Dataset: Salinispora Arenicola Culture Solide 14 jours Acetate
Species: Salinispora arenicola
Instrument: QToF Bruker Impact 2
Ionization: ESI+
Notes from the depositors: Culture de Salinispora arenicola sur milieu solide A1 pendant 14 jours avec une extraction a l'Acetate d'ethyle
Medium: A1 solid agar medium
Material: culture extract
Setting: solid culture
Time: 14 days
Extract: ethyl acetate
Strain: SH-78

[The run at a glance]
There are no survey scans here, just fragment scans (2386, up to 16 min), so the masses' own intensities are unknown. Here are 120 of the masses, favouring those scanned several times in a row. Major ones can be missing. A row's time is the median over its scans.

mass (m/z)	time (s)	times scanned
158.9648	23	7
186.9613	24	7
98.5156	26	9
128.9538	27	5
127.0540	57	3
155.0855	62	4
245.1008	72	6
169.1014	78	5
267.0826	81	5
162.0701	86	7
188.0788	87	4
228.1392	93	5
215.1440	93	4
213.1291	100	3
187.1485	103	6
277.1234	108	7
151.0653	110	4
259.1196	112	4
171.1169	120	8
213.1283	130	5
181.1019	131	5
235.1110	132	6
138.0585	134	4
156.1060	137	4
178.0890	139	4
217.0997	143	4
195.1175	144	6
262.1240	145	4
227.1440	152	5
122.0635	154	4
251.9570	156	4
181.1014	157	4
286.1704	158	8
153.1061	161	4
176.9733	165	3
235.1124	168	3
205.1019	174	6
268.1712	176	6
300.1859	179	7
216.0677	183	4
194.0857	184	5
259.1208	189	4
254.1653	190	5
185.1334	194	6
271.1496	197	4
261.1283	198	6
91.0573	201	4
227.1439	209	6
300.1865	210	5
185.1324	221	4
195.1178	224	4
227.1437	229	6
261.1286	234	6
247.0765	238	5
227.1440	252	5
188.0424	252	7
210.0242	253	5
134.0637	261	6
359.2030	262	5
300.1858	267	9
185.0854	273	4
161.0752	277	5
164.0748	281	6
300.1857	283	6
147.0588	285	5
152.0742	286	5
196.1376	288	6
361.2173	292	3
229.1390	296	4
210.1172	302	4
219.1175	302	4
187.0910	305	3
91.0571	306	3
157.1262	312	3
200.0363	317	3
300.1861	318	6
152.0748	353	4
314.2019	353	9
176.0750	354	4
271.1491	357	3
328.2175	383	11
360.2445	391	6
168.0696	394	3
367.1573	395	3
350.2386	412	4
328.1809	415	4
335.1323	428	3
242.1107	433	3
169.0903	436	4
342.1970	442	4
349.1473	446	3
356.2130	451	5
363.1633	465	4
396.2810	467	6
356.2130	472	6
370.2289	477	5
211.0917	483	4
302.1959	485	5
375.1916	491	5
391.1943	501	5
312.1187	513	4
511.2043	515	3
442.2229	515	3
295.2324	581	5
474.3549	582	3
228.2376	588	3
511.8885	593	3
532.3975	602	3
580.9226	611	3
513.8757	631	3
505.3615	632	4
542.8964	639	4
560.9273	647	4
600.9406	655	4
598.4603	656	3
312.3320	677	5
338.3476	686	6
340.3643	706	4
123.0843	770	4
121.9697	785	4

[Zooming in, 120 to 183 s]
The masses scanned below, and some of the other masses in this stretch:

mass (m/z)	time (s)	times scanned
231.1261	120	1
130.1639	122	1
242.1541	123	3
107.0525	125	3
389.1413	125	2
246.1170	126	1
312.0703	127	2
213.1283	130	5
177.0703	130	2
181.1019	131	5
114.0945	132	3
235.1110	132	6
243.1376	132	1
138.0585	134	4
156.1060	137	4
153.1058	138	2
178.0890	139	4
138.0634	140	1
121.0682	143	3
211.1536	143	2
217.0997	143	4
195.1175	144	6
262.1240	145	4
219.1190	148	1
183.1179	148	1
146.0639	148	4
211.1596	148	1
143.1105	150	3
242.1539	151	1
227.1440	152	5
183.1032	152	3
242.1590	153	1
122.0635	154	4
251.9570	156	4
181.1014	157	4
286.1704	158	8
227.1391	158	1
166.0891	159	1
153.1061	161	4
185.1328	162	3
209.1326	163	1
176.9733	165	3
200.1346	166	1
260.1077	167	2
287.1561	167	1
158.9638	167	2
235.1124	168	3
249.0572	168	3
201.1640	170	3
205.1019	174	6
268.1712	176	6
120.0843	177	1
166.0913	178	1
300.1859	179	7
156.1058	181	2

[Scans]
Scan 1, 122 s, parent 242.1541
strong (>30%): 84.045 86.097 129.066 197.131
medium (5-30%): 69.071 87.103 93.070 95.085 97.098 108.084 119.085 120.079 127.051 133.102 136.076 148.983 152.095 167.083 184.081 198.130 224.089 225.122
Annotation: Tentative composition C16H20NO+.
Annotated peaks:
  197.131 C15H17+ loss of CH3NO
  136.076 C8H10NO+
  133.102 C10H13+
  119.085 C9H11+
  95.085 C7H11+
  93.070 C7H9+
  86.097 C5H12N+
  84.045 C4H6NO+

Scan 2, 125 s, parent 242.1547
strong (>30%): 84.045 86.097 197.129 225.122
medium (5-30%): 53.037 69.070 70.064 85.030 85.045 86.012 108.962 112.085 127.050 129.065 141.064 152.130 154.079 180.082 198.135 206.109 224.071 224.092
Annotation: Tentative composition C16H20NO+. Much of the strong signal is not assigned to this ion.

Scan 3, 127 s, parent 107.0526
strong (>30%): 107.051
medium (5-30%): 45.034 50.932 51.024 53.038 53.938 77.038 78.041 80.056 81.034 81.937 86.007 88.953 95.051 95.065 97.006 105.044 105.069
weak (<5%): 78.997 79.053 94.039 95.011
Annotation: Tentative composition C4H11OS+.

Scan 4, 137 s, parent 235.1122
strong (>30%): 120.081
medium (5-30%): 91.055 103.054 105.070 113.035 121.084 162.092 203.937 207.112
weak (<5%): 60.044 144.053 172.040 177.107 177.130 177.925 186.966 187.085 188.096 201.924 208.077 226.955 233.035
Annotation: Tentative composition C12H15N2O3+. This scan alone may not settle the call.
Annotated peaks:
  207.112 C11H15N2O2+ loss of CO
  162.092 C10H12NO+ loss of C2H3NO2
  120.081 C8H10N+
  113.035 C4H5N2O2+
  105.070 C8H9+
  103.054 C8H7+
  91.055 C7H7+
Possible structures (probability):
  CYCLO(-PHE-SER), O=C1NC(Cc2ccccc2)C(=O)NC1CO as [M+H]+ (0.11)
  Ser-phe, NC(CO)C(=O)NC(Cc1ccccc1)C(=O)O as [M+H-H2O]+ (0.04)
  other (0.85)

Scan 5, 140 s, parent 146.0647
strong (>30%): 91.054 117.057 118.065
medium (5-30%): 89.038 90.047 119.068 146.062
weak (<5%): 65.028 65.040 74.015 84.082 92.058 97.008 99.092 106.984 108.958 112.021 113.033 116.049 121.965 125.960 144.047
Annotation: Tentative composition C6H12NOS+. This spectrum alone may not be enough to confirm it. Much of the strong signal is not assigned to this ion.

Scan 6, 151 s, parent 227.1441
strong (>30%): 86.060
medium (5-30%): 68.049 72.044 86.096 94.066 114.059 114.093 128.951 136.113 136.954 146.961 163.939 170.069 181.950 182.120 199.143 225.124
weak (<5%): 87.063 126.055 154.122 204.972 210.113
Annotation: Likely formula C11H18N2O3 ([M+H]+, ion C11H19N2O3+).
Annotated peaks:
  210.113 C11H16NO3+ loss of NH3
  199.143 C10H19N2O2+ loss of CO
  154.122 C9H16NO+ loss of C2H3NO2
  136.113 C9H14N+ loss of C2H5NO3
  126.055 C6H8NO2+
  94.066 C6H8N+
  86.096 C5H12N+
  86.060 C4H8NO+
  72.044 C3H6NO+
  68.049 C4H6N+

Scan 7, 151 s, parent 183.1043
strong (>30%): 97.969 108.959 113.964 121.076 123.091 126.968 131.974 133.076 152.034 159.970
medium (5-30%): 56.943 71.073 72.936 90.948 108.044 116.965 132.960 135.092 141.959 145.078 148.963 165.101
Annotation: Tentative composition C10H15O3+. This spectrum alone may not be enough to confirm it. Much of the strong signal is not assigned to this ion.

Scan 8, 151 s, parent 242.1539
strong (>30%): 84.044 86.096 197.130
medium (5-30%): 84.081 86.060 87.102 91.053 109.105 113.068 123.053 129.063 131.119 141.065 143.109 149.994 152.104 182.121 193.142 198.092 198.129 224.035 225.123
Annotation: Tentative composition C16H20NO+.
Annotated peaks:
  198.092 C13H12NO+ loss of C3H8
  86.096 C5H12N+
  86.060 C4H8NO+
  84.081 C5H10N+
  84.044 C4H6NO+

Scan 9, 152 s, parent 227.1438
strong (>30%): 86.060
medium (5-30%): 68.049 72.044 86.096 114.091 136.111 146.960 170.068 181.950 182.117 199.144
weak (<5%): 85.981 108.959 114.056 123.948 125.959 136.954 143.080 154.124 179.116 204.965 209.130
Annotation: Likely formula C11H18N2O3 ([M+H]+, ion C11H19N2O3+).
Annotated peaks:
  199.144 C10H19N2O2+ loss of CO
  182.117 C10H16NO2+ loss of CH3NO
  136.111 C9H14N+ loss of C2H5NO3
  114.091 C6H12NO+
  86.096 C5H12N+
  86.060 C4H8NO+
  72.044 C3H6NO+
  68.049 C4H6N+

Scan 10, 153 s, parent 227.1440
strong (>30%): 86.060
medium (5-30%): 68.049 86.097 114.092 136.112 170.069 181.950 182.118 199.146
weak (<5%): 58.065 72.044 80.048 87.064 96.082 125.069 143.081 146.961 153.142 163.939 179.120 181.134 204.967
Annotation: Likely formula C11H18N2O3 ([M+H]+, ion C11H19N2O3+).
Annotated peaks:
  182.118 C10H16NO2+ loss of CH3NO
  136.112 C9H14N+ loss of C2H5NO3
  114.092 C6H12NO+
  86.097 C5H12N+
  86.060 C4H8NO+
  72.044 C3H6NO+
  68.049 C4H6N+

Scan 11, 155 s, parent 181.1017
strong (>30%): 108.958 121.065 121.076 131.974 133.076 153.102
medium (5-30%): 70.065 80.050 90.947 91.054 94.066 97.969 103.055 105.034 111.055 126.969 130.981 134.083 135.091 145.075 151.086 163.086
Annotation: Tentative composition C9H13N2O2+.
Annotated peaks:
  163.086 C9H11N2O+ loss of H2O
  153.102 C8H13N2O+ loss of CO
  151.086 C8H11N2O+ loss of CH2O
  145.075 C9H9N2+ loss of 2 H2O
  135.091 C8H11N2+ loss of CH2O2
  133.076 C8H9N2+ loss of CH4O2
  121.076 C7H9N2+ loss of C2H4O2
  121.065 C8H9O+ loss of CH4N2O
  111.055 C5H7N2O+ loss of C4H6O
  105.034 C7H5O+ loss of C2H8N2O
  103.055 C8H7+ loss of CH6N2O2
  94.066 C6H8N+ loss of C3H5NO2
  91.054 C7H7+ loss of C2H6N2O2
  80.050 C5H6N+
  70.065 C4H8N+

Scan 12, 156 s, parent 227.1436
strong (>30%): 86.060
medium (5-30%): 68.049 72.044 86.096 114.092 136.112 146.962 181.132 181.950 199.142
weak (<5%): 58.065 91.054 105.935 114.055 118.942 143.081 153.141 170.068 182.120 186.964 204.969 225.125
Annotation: Likely formula C11H18N2O3 ([M+H]+, ion C11H19N2O3+).
Annotated peaks:
  181.132 C10H17N2O+ loss of CH2O2
  136.112 C9H14N+ loss of C2H5NO3
  114.092 C6H12NO+
  86.096 C5H12N+
  86.060 C4H8NO+
  72.044 C3H6NO+
  68.049 C4H6N+
  58.065 C3H8N+

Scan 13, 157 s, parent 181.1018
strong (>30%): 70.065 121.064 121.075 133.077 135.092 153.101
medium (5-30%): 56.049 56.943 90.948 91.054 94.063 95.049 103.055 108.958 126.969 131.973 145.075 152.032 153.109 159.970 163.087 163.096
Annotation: Tentative composition C9H13N2O2+.
Annotated peaks:
  163.087 C9H11N2O+ loss of H2O
  153.101 C8H13N2O+ loss of CO
  145.075 C9H9N2+ loss of 2 H2O
  135.092 C8H11N2+ loss of CH2O2
  133.077 C8H9N2+ loss of CH4O2
  121.075 C7H9N2+ loss of C2H4O2
  121.064 C8H9O+ loss of CH4N2O
  103.055 C8H7+ loss of CH6N2O2
  95.049 C6H7O+ loss of C3H6N2O
  91.054 C7H7+ loss of C2H6N2O2
  70.065 C4H8N+
  56.049 C3H6N+

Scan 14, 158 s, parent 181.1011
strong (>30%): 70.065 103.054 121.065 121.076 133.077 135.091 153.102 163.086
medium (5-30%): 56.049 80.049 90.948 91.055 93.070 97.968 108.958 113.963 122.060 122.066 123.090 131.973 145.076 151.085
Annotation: Tentative composition C9H13N2O2+.
Annotated peaks:
  163.086 C9H11N2O+ loss of H2O
  153.102 C8H13N2O+ loss of CO
  145.076 C9H9N2+ loss of 2 H2O
  135.091 C8H11N2+ loss of CH2O2
  122.060 C7H8NO+ loss of C2H5NO
  121.076 C7H9N2+ loss of C2H4O2
  121.065 C8H9O+ loss of CH4N2O
  103.054 C8H7+ loss of CH6N2O2
  93.070 C7H9+ loss of C2H4N2O2
  91.055 C7H7+ loss of C2H6N2O2
  80.049 C5H6N+
  70.065 C4H8N+
  56.049 C3H6N+

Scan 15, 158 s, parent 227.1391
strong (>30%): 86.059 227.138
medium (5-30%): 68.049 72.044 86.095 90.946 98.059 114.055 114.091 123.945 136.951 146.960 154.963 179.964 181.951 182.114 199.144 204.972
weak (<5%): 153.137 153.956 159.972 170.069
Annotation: Likely cyclo(L-Leu-L-4-Hyp), CC(C)CC1NC(=O)C2CC(O)CN2C1=O or a close isomer (C11H18N2O3, [M+H]+).
Annotated peaks:
  227.138 precursor
  199.144 C10H19N2O2+ loss of CO
  114.091 C6H12NO+
  114.055 C5H8NO2+
  98.059 C5H8NO+
  86.095 C5H12N+
  86.059 C4H8NO+
  72.044 C3H6NO+
  68.049 C4H6N+
Possible structures for C11H18N2O3 [M+H]+ (probability):
  cyclo(L-Leu-L-4-Hyp), CC(C)CC1NC(=O)C2CC(O)CN2C1=O (0.47)
  CCC(C)C1NC(=O)C2CC(O)CN2C1=O (0.08)
  cyclo(2-Hydroxy-Pro-Leu), CC(C)CC1NC(=O)C2(O)CCCN2C1=O (0.07)
  other (0.38)

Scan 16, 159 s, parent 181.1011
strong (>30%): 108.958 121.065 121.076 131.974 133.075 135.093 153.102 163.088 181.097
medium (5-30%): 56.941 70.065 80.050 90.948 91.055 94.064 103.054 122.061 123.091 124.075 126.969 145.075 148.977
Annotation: Tentative composition C9H13N2O2+.
Annotated peaks:
  181.097 precursor
  153.102 C8H13N2O+ loss of CO
  145.075 C9H9N2+ loss of 2 H2O
  135.093 C8H11N2+ loss of CH2O2
  133.075 C8H9N2+ loss of CH4O2
  124.075 C7H10NO+ loss of C2H3NO
  123.091 C7H11N2+ loss of C2H2O2
  122.061 C7H8NO+ loss of C2H5NO
  121.076 C7H9N2+ loss of C2H4O2
  121.065 C8H9O+ loss of CH4N2O
  103.054 C8H7+ loss of CH6N2O2
  94.064 C6H8N+ loss of C3H5NO2
  91.055 C7H7+ loss of C2H6N2O2
  80.050 C5H6N+
  70.065 C4H8N+

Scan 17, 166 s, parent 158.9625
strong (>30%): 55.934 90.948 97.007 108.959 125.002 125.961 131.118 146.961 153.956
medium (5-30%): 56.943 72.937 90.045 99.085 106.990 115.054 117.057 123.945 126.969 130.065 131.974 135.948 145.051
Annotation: Likely salt cluster ion.

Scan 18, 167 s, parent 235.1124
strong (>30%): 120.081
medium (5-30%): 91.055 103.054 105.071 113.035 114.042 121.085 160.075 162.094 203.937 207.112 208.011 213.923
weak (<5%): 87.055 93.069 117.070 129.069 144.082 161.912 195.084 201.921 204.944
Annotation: Likely formula C12H14N2O3 ([M+H]+, ion C12H15N2O3+).
Annotated peaks:
  207.112 C11H15N2O2+ loss of CO
  160.075 C10H10NO+ loss of C2H5NO2
  144.082 C10H10N+ loss of C2H5NO3
  129.069 C10H9+
  120.081 C8H10N+
  117.070 C9H9+
  113.035 C4H5N2O2+
  105.071 C8H9+
  103.054 C8H7+
  93.069 C7H9+
  91.055 C7H7+
  87.055 C3H7N2O+

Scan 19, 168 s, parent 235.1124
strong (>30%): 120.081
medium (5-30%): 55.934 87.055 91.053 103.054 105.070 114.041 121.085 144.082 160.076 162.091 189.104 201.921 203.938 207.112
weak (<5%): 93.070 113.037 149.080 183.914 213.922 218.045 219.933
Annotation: Likely formula C12H14N2O3 ([M+H]+, ion C12H15N2O3+).
Annotated peaks:
  207.112 C11H15N2O2+ loss of CO
  162.091 C10H12NO+ loss of C2H3NO2
  160.076 C10H10NO+ loss of C2H5NO2
  120.081 C8H10N+
  105.070 C8H9+
  103.054 C8H7+
  91.053 C7H7+
  87.055 C3H7N2O+

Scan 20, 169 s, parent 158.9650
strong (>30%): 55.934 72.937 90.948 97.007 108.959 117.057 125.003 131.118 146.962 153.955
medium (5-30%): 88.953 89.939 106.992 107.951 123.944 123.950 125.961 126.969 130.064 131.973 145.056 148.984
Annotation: Likely salt cluster ion.

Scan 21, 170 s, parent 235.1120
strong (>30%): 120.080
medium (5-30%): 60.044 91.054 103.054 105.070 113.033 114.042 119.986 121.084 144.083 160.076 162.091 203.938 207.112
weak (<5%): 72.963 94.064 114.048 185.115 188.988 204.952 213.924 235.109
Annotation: Likely formula C12H14N2O3 ([M+H]+, ion C12H15N2O3+). This scan alone may not settle the call.
Annotated peaks:
  235.109 precursor
  207.112 C11H15N2O2+ loss of CO
  162.091 C10H12NO+ loss of C2H3NO2
  160.076 C10H10NO+ loss of C2H5NO2
  120.080 C8H10N+
  105.070 C8H9+
  103.054 C8H7+
  91.054 C7H7+
  60.044 C2H6NO+

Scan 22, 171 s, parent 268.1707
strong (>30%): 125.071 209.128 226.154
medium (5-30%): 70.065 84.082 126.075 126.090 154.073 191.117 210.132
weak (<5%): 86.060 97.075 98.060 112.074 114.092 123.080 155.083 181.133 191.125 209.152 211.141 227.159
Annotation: Likely formula C13H21N3O3 ([M+H]+, ion C13H22N3O3+). This scan alone may not settle the call.
Annotated peaks:
  226.154 C11H20N3O2+ loss of C2H2O
  209.128 C11H17N2O2+ loss of C2H5NO
  191.117 C11H15N2O+ loss of C2H7NO2
  181.133 C10H17N2O+ loss of C3H5NO2
  154.073 C7H10N2O2+•
  125.071 C6H9N2O+
  84.082 C5H10N+
  70.065 C4H8N+
Possible structures for C13H21N3O3 [M+H]+ (probability):
  CC(=O)NCCCCC1NC(=O)C2CCCN2C1=O (in silico) (0.17)
  other (0.83)

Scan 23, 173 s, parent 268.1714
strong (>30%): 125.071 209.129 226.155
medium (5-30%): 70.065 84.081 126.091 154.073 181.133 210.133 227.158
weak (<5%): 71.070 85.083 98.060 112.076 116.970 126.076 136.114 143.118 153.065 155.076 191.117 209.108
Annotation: Tentative composition C13H22N3O3+.
Annotated peaks:
  226.155 C11H20N3O2+ loss of C2H2O
  209.129 C11H17N2O2+ loss of C2H5NO
  181.133 C10H17N2O+ loss of C3H5NO2
  154.073 C7H10N2O2+•
  126.091 C7H12NO+
  125.071 C6H9N2O+
  112.076 C6H10NO+
  98.060 C5H8NO+
  84.081 C5H10N+
  70.065 C4H8N+

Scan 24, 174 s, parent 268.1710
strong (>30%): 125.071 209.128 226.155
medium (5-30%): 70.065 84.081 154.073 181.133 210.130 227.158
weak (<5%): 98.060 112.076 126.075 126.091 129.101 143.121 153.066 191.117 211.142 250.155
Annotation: Tentative composition C13H22N3O3+.
Annotated peaks:
  226.155 C11H20N3O2+ loss of C2H2O
  209.128 C11H17N2O2+ loss of C2H5NO
  181.133 C10H17N2O+ loss of C3H5NO2
  154.073 C7H10N2O2+•
  126.091 C7H12NO+
  125.071 C6H9N2O+
  84.081 C5H10N+
  70.065 C4H8N+

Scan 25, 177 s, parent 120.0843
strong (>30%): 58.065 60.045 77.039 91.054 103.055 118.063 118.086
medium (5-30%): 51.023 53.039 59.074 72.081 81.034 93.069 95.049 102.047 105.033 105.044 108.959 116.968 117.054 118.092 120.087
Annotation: Tentative composition C5H14NS+. This spectrum alone may not be enough to confirm it. Much of the strong signal is not assigned to this ion.

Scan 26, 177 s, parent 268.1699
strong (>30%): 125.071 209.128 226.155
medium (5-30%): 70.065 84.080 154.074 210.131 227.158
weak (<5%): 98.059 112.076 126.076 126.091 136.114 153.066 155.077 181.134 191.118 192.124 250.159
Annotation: Likely formula C13H21N3O3 ([M+H]+, ion C13H22N3O3+).
Annotated peaks:
  226.155 C11H20N3O2+ loss of C2H2O
  209.128 C11H17N2O2+ loss of C2H5NO
  181.134 C10H17N2O+ loss of C3H5NO2
  154.074 C7H10N2O2+•
  126.091 C7H12NO+
  125.071 C6H9N2O+
  84.080 C5H10N+
  70.065 C4H8N+
Possible structures for C13H21N3O3 [M+H]+ (probability):
  CC(=O)NCCCCC1NC(=O)C2CCCN2C1=O (in silico) (0.21)
  other (0.79)

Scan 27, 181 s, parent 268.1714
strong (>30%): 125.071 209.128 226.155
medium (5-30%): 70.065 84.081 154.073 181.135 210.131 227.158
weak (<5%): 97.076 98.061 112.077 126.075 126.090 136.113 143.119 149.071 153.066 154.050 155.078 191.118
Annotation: Tentative composition C13H22N3O3+.
Annotated peaks:
  226.155 C11H20N3O2+ loss of C2H2O
  209.128 C11H17N2O2+ loss of C2H5NO
  181.135 C10H17N2O+ loss of C3H5NO2
  154.073 C7H10N2O2+•
  125.071 C6H9N2O+
  112.077 C6H10NO+
  84.081 C5H10N+
  70.065 C4H8N+

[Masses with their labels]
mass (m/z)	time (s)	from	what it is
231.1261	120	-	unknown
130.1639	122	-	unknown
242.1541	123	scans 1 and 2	tentatively C16H20NO+
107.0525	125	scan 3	tentatively C4H11OS+
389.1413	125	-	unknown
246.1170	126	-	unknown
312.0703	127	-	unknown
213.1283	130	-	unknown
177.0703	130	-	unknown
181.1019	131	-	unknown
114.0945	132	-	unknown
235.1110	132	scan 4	tentatively C12H15N2O3+
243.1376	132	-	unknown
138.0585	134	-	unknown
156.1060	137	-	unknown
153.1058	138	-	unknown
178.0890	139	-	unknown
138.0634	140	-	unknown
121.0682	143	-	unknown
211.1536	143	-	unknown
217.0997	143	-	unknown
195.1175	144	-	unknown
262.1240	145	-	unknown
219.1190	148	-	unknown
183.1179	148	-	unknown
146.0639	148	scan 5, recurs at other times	tentatively C6H12NOS+ (the spectrum may be mixed) (perhaps background, or a peak's tail)
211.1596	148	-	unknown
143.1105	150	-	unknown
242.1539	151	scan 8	tentatively C16H20NO+
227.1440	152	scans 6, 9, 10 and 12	probably C11H18N2O3 [M+H]+
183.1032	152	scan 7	tentatively C10H15O3+ (the spectrum may be mixed)
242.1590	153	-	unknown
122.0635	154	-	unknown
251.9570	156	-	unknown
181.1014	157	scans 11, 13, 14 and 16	tentatively C9H13N2O2+
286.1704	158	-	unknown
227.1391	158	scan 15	likely cyclo(L-Leu-L-4-Hyp) or an isomer, C11H18N2O3 [M+H]+
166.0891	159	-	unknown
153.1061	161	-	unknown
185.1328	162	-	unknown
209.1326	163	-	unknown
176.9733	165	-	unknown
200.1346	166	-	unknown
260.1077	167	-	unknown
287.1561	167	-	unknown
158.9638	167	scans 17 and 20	probably a salt cluster ion
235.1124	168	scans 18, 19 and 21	probably C12H14N2O3 [M+H]+
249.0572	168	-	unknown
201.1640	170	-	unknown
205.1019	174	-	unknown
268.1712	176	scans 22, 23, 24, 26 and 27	probably C13H21N3O3 [M+H]+
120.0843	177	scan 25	tentatively C5H14NS+ (the spectrum may be mixed)
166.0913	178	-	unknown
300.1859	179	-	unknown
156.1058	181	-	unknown